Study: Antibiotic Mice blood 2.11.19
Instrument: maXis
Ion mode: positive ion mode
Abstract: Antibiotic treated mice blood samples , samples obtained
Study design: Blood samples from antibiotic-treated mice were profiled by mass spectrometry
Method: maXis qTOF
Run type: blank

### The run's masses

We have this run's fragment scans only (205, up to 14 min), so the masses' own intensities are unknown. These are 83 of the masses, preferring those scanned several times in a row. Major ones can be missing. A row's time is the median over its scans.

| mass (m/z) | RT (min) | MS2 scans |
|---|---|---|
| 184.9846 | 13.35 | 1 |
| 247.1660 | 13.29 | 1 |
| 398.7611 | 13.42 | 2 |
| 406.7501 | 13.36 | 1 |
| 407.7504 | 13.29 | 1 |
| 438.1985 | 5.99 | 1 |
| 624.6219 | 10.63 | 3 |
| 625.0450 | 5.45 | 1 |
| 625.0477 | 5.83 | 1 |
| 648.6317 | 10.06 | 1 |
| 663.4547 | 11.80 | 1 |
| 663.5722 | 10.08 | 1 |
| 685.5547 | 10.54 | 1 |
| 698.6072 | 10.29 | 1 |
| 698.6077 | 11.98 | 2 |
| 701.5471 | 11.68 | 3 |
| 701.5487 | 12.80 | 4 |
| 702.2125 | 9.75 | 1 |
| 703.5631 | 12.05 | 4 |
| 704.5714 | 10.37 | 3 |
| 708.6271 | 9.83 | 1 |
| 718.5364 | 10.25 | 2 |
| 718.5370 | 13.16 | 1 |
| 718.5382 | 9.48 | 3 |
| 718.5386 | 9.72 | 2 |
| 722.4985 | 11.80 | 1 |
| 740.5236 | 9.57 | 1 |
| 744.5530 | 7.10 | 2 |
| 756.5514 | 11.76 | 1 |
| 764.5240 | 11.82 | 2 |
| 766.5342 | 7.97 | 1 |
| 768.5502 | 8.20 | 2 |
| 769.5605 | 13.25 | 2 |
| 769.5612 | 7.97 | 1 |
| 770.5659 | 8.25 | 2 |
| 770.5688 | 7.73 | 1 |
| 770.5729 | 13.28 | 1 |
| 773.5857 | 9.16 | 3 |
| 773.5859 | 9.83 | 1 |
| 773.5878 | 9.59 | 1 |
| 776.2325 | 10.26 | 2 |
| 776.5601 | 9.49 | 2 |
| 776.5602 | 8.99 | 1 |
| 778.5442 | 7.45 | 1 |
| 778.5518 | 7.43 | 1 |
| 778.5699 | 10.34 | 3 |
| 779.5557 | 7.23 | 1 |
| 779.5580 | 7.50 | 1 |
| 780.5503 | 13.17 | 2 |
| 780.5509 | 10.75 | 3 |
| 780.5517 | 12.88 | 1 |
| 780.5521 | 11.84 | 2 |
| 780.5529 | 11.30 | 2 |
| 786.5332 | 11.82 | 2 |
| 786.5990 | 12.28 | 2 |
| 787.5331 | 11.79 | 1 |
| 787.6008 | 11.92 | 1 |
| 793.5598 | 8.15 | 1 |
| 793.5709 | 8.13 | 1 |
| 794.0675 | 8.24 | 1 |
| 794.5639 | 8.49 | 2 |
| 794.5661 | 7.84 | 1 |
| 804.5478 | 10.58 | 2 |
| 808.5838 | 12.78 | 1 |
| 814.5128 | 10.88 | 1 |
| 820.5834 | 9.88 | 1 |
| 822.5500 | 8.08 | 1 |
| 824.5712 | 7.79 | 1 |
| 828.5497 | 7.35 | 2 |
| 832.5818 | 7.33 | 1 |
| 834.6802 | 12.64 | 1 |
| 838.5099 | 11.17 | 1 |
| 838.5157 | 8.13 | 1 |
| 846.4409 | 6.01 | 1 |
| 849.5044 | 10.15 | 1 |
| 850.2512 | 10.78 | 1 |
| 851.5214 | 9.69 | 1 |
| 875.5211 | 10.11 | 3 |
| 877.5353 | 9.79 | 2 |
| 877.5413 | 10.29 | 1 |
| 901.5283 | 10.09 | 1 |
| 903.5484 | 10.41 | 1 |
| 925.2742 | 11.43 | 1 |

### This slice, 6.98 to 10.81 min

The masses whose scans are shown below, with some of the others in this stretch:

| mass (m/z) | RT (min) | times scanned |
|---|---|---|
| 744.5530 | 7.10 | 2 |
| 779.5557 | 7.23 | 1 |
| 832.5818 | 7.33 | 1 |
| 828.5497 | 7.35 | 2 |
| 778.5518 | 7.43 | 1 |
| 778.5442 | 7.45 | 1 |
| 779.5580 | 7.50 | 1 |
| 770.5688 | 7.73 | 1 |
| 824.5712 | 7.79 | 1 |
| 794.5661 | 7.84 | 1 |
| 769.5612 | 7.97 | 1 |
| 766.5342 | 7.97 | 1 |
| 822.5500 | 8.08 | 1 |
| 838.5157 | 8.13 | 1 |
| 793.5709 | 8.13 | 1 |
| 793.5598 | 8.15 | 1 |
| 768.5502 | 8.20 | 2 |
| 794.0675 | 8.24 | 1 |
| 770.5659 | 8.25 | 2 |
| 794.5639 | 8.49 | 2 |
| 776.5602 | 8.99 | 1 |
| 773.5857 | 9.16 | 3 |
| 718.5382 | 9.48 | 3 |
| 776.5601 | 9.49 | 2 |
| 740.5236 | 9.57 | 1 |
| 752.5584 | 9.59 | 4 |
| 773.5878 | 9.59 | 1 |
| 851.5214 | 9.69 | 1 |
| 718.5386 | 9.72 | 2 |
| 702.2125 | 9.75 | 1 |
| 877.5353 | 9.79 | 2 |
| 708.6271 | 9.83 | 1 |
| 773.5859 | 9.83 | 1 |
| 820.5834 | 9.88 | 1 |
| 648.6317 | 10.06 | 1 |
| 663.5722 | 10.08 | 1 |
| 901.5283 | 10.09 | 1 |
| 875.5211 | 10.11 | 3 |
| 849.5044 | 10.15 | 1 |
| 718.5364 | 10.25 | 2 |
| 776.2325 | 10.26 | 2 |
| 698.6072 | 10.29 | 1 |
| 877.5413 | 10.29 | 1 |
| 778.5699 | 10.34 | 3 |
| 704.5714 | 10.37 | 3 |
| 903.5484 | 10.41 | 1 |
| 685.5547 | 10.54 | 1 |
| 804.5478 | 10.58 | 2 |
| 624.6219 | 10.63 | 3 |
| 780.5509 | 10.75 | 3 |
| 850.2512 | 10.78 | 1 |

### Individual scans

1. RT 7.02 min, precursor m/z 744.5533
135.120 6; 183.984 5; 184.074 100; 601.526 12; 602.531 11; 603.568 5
The ion is C41H79NO8P+. Class: Glycerophospholipids.
Annotated peaks: 603.568 = C40H75O3+ (CH4NO5P lost)

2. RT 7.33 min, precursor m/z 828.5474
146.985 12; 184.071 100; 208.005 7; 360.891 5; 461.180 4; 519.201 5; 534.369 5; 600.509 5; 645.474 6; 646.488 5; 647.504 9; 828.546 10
Ion formula probably C48H79NO8P+. A better scan would help confirm this.
Annotated peaks: 146.985 = C4H4O4P+; 534.369 = C31H53NO4P+; 828.546 = C48H79NO8P+ (precursor)

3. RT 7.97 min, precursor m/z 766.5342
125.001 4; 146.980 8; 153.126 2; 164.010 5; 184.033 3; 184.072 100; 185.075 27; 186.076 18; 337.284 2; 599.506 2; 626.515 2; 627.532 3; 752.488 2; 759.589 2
Likely formula C43H76NO8P ([M+H]+, ion C43H77NO8P+). Class: Glycerophospholipids.
Annotated peaks: 164.010 = C4H7NO4P+

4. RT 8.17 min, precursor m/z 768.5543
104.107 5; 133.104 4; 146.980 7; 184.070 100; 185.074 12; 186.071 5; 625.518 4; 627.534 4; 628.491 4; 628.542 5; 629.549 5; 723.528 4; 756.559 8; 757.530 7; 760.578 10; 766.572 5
The ion is C43H79NO8P+.

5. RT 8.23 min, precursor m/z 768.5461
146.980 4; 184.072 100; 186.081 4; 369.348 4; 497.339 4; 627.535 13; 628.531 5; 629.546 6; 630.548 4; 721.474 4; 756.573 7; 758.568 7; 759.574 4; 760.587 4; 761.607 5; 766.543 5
Ion formula probably C43H79NO8P+.
Annotated peaks: 627.535 = C41H71O4+ (C2H8NO4P lost); 628.531 = C40H70NO4+ (C3H9O4P lost)

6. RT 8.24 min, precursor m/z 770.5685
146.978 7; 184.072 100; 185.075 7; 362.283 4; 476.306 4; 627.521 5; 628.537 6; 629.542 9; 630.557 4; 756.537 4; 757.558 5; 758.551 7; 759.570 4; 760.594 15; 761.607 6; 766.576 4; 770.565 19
Ion formula probably C43H81NO8P+. Class: Glycerophospholipids.
Annotated peaks: 628.537 = C37H75NO4P+ (C6H6O4 lost); 630.557 = C37H77NO4P+ (C6H4O4 lost); 770.565 = C43H81NO8P+ (precursor)

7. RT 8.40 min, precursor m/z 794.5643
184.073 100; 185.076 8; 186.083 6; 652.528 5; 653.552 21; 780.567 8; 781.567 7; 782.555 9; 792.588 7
The ion is C45H81NO8P+. Class: Glycerophospholipids.
Annotated peaks: 653.552 = C43H73O4+ (C2H8NO4P lost)

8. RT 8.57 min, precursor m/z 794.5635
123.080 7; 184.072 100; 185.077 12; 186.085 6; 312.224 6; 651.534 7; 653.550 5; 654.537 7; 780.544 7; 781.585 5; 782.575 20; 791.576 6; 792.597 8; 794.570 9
Ion formula probably C45H81NO8P+.
Annotated peaks: 123.080 = C8H11O+; 653.550 = C43H73O4+ (C2H8NO4P lost); 794.570 = C45H81NO8P+ (precursor)

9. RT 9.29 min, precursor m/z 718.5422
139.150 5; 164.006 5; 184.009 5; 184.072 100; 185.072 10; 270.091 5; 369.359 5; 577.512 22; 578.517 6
Likely formula C39H76NO8P ([M+H]+, ion C39H77NO8P+). Class: Glycerophospholipids.

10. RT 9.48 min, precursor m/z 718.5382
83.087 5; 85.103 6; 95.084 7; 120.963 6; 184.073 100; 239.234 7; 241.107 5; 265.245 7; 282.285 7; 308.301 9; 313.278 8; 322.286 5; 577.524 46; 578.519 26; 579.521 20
The ion is C39H77NO8P+.
Annotated peaks: 95.084 = C7H11+; 241.107 = C12H17O5+

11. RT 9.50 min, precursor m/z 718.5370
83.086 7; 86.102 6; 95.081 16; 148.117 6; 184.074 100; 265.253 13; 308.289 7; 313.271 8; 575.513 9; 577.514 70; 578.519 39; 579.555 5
The ion is C39H77NO8P+. Class: Glycerophospholipids.
Annotated peaks: 83.086 = C6H11+; 265.253 = C18H33O+; 313.271 = C19H37O3+; 575.513 = C34H72O4P+ (C5H5NO4 lost); 577.514 = C37H69O4+ (C2H8NO4P lost)

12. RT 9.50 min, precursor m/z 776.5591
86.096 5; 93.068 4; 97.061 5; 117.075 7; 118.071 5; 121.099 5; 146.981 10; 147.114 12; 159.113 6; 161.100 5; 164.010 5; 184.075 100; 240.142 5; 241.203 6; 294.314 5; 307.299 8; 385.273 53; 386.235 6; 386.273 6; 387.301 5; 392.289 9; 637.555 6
The ion is C45H79NO7P+. Class: Glycerophospholipids.
Annotated peaks: 86.096 = C5H12N+; 93.068 = C7H9+; 164.010 = C4H7NO4P+; 294.314 = C20H40N+; 307.299 = C21H39O+; 392.289 = C20H43NO4P+; 637.555 = C43H73O3+ (C2H6NO4P lost)

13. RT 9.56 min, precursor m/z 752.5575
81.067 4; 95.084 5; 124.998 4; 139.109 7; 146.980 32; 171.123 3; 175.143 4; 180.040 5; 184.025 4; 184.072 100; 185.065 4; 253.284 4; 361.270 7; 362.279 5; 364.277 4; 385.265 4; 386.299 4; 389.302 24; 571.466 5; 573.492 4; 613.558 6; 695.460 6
Likely formula C43H78NO7P ([M+H]+, ion C43H79NO7P+). Class: Glycerophospholipids.
Annotated peaks: 95.084 = C7H11+; 124.998 = C2H6O4P+; 180.040 = C5H11NO4P+; 361.270 = C23H37O3+; 362.279 = C19H41NO3P+; 389.302 = C25H41O3+; 613.558 = C41H73O3+ (C2H6NO4P lost)

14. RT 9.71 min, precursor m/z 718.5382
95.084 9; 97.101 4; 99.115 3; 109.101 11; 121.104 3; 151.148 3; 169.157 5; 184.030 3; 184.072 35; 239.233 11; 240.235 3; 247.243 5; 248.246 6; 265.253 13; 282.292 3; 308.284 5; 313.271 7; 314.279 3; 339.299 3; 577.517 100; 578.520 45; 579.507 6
The ion is C39H77NO8P+. Class: Glycerophospholipids.
Annotated peaks: 95.084 = C7H11+; 97.101 = C7H13+; 109.101 = C8H13+; 169.157 = C11H21O+; 247.243 = C18H31+; 265.253 = C18H33O+; 313.271 = C19H37O3+; 577.517 = C37H69O4+ (C2H8NO4P lost); 579.507 = C33H72O5P+ (C6H5NO3 lost)

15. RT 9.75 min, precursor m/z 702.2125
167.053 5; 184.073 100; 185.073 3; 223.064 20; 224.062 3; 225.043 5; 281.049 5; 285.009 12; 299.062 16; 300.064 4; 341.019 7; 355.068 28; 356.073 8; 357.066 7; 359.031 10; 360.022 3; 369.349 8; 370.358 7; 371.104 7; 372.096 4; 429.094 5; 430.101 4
Reads as siloxane background ion.

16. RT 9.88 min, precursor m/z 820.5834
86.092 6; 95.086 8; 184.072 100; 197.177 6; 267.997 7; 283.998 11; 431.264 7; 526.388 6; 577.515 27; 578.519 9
Ion formula probably C47H83NO8P+. Class: Glycerophospholipids.
Annotated peaks: 95.086 = C7H11+; 577.515 = C37H69O4+

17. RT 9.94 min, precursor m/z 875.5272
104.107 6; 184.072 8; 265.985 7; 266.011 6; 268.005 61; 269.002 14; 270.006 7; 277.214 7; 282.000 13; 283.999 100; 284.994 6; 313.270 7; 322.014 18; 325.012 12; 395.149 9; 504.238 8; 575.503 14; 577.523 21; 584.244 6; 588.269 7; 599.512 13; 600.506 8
By mass alone: 104.107 C5H14NO+.

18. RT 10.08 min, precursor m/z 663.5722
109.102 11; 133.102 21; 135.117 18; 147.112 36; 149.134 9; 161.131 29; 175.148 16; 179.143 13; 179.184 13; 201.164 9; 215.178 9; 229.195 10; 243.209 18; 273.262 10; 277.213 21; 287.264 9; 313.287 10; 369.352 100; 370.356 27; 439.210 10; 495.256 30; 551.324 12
Likely formula C45H74O3 ([M+H]+, ion C45H75O3+). Class: Steroids and steroid derivatives.
Candidates for C45H74O3 [M+H]+, with the chance of each: CCCCCCc1ccc(CCCCCCCC(=O)OC2CCC3(C)C(=CCC4C3CCC3(C)C(C(C)CCCC(C)C)CCC43)C2)o1 (15%); CCCCCCCc1ccc(CCCCCCC(=O)OC2CCC3(C)C(=CCC4C3CCC3(C)C(C(C)CCCC(C)C)CCC43)C2)o1 (10%); CCCCCc1oc(CCCCCCC(=O)OC2CCC3(C)C(=CCC4C3CCC3(C)C(C(C)CCCC(C)C)CCC43)C2)c(C)c1C (7%); CCCCCc1ccc(CCCCCCCCC(=O)OC2CCC3(C)C(=CCC4C3CCC3(C)C(C(C)CCCC(C)C)CCC43)C2)o1 (6%); CCCc1oc(CCCCCCCCC(=O)OC2CCC3(C)C(=CCC4C3CCC3(C)C(C(C)CCCC(C)C)CCC43)C2)c(C)c1C (4%); not listed (58%)
Annotated peaks: 109.102 = C8H13+; 135.117 = C10H15+; 161.131 = C12H17+; 175.148 = C13H19+; 179.143 = C12H19O+; 201.164 = C15H21+; 215.178 = C16H23+; 229.195 = C17H25+; 243.209 = C18H27+; 277.213 = C18H29O2+; 313.287 = C23H37+; 369.352 = C27H45+

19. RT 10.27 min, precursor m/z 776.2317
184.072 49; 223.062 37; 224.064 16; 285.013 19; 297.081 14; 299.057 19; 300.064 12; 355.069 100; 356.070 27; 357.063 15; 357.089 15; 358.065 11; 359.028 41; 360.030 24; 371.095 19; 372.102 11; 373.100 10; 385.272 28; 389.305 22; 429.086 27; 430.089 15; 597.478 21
Reads as siloxane background ion.

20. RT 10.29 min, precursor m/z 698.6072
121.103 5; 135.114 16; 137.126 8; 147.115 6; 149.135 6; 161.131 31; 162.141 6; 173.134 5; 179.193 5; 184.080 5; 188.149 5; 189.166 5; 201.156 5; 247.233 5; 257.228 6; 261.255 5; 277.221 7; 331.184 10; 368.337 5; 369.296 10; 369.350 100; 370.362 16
Tentatively the lipid CE 18:2;O2 (C45H76O4, [M+NH4]+).
Annotated peaks: 147.115 = C11H15+; 161.131 = C12H17+; 261.255 = C19H33+; 369.296 = C22H41O4+; 369.350 = C27H45+

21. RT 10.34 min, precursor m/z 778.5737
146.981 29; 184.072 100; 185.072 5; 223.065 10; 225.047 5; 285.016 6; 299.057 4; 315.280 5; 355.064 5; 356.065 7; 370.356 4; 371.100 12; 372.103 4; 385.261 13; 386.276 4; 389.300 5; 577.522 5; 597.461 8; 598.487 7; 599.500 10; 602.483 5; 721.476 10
Ion formula probably C45H81NO7P+. Class: Glycerophospholipids.
Annotated peaks: 599.500 = C39H67O4+ (C6H14NO3P lost)

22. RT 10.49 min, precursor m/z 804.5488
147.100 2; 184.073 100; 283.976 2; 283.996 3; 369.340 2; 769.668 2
Level 3: PC 38:7 | C46H78NO8P | [M+H]+. Sum composition; the individual chains are not resolved.

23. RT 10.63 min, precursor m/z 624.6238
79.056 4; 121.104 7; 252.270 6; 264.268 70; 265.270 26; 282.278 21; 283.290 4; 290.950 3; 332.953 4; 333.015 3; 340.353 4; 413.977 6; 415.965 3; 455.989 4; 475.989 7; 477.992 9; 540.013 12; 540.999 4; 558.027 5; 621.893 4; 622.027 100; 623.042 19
Ion formula probably C40H82NO3+. A better scan would help confirm this. Some main peaks are unassigned, so the spectrum may be mixed.

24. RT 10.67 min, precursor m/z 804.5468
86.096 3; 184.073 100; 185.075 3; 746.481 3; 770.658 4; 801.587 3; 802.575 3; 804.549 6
Ion formula probably C46H79NO8P+. A better scan would help confirm this.

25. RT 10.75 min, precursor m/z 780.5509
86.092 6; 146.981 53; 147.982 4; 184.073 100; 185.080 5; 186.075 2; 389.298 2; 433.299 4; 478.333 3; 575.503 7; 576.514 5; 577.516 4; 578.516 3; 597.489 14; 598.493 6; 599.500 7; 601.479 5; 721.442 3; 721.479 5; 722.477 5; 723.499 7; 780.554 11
Ion formula probably C42H80NNaO8P+. Class: Glycerophospholipids.
Annotated peaks: 146.981 = C2H5NaO4P+; 185.080 = C9H13O4+; 597.489 = C39H65O4+; 721.479 = C39H71NaO8P+ (C3H9N lost); 722.477 = C38H70NNaO8P+ (C4H10 lost); 780.554 = C42H80NNaO8P+ (precursor)

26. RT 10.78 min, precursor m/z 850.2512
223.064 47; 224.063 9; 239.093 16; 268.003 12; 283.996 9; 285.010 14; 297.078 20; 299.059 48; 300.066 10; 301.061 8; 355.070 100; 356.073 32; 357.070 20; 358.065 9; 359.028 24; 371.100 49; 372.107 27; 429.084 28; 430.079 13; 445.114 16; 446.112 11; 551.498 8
Reads as siloxane background ion.

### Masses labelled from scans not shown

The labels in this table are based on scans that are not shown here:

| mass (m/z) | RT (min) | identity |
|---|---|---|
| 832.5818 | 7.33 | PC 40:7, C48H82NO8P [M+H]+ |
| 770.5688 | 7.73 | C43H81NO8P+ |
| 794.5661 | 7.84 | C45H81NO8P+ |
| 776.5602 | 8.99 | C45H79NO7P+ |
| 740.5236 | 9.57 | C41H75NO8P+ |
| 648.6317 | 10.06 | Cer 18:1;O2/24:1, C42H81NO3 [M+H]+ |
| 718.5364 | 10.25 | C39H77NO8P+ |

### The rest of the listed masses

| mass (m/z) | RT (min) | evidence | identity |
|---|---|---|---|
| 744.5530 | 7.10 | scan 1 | C41H79NO8P+ |
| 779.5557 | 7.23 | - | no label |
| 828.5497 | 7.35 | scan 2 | tentatively C48H79NO8P+ |
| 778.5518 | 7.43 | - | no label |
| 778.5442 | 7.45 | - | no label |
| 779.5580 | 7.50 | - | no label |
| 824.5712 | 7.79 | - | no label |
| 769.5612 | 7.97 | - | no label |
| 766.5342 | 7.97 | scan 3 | probably C43H76NO8P [M+H]+ |
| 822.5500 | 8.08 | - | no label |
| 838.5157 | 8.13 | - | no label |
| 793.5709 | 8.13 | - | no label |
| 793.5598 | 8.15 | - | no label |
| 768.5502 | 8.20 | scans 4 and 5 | probably C43H79NO8P+ |
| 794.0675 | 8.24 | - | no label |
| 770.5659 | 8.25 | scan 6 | tentatively C43H81NO8P+ |
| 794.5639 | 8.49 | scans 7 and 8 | C45H81NO8P+ |
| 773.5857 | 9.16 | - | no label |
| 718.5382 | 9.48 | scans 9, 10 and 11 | probably C39H76NO8P [M+H]+ |
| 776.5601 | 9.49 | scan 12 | C45H79NO7P+ |
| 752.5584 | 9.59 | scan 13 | probably C43H78NO7P [M+H]+ |
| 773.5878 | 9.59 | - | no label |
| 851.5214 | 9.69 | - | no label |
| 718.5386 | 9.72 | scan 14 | C39H77NO8P+ |
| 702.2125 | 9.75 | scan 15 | probably a siloxane background ion |
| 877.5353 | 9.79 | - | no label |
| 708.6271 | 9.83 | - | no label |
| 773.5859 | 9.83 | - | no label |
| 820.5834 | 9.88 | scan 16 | tentatively C47H83NO8P+ |
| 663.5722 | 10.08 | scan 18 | probably C45H74O3 [M+H]+ |
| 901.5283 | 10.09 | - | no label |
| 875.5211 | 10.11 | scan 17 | no label |
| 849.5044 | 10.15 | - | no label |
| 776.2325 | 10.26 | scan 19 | probably a siloxane background ion |
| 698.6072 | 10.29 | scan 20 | tentatively CE 18:2;O2, C45H76O4 [M+NH4]+ |
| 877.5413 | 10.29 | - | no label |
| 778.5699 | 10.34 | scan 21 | tentatively C45H81NO7P+ |
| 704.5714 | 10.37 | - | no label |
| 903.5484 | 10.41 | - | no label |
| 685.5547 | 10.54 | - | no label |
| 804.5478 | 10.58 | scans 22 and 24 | PC 38:7, C46H78NO8P [M+H]+ |
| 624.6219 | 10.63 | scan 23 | tentatively C40H82NO3+ (the spectrum may be mixed) |
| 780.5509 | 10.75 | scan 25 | tentatively C42H80NNaO8P+ |
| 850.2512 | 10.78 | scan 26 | probably a siloxane background ion |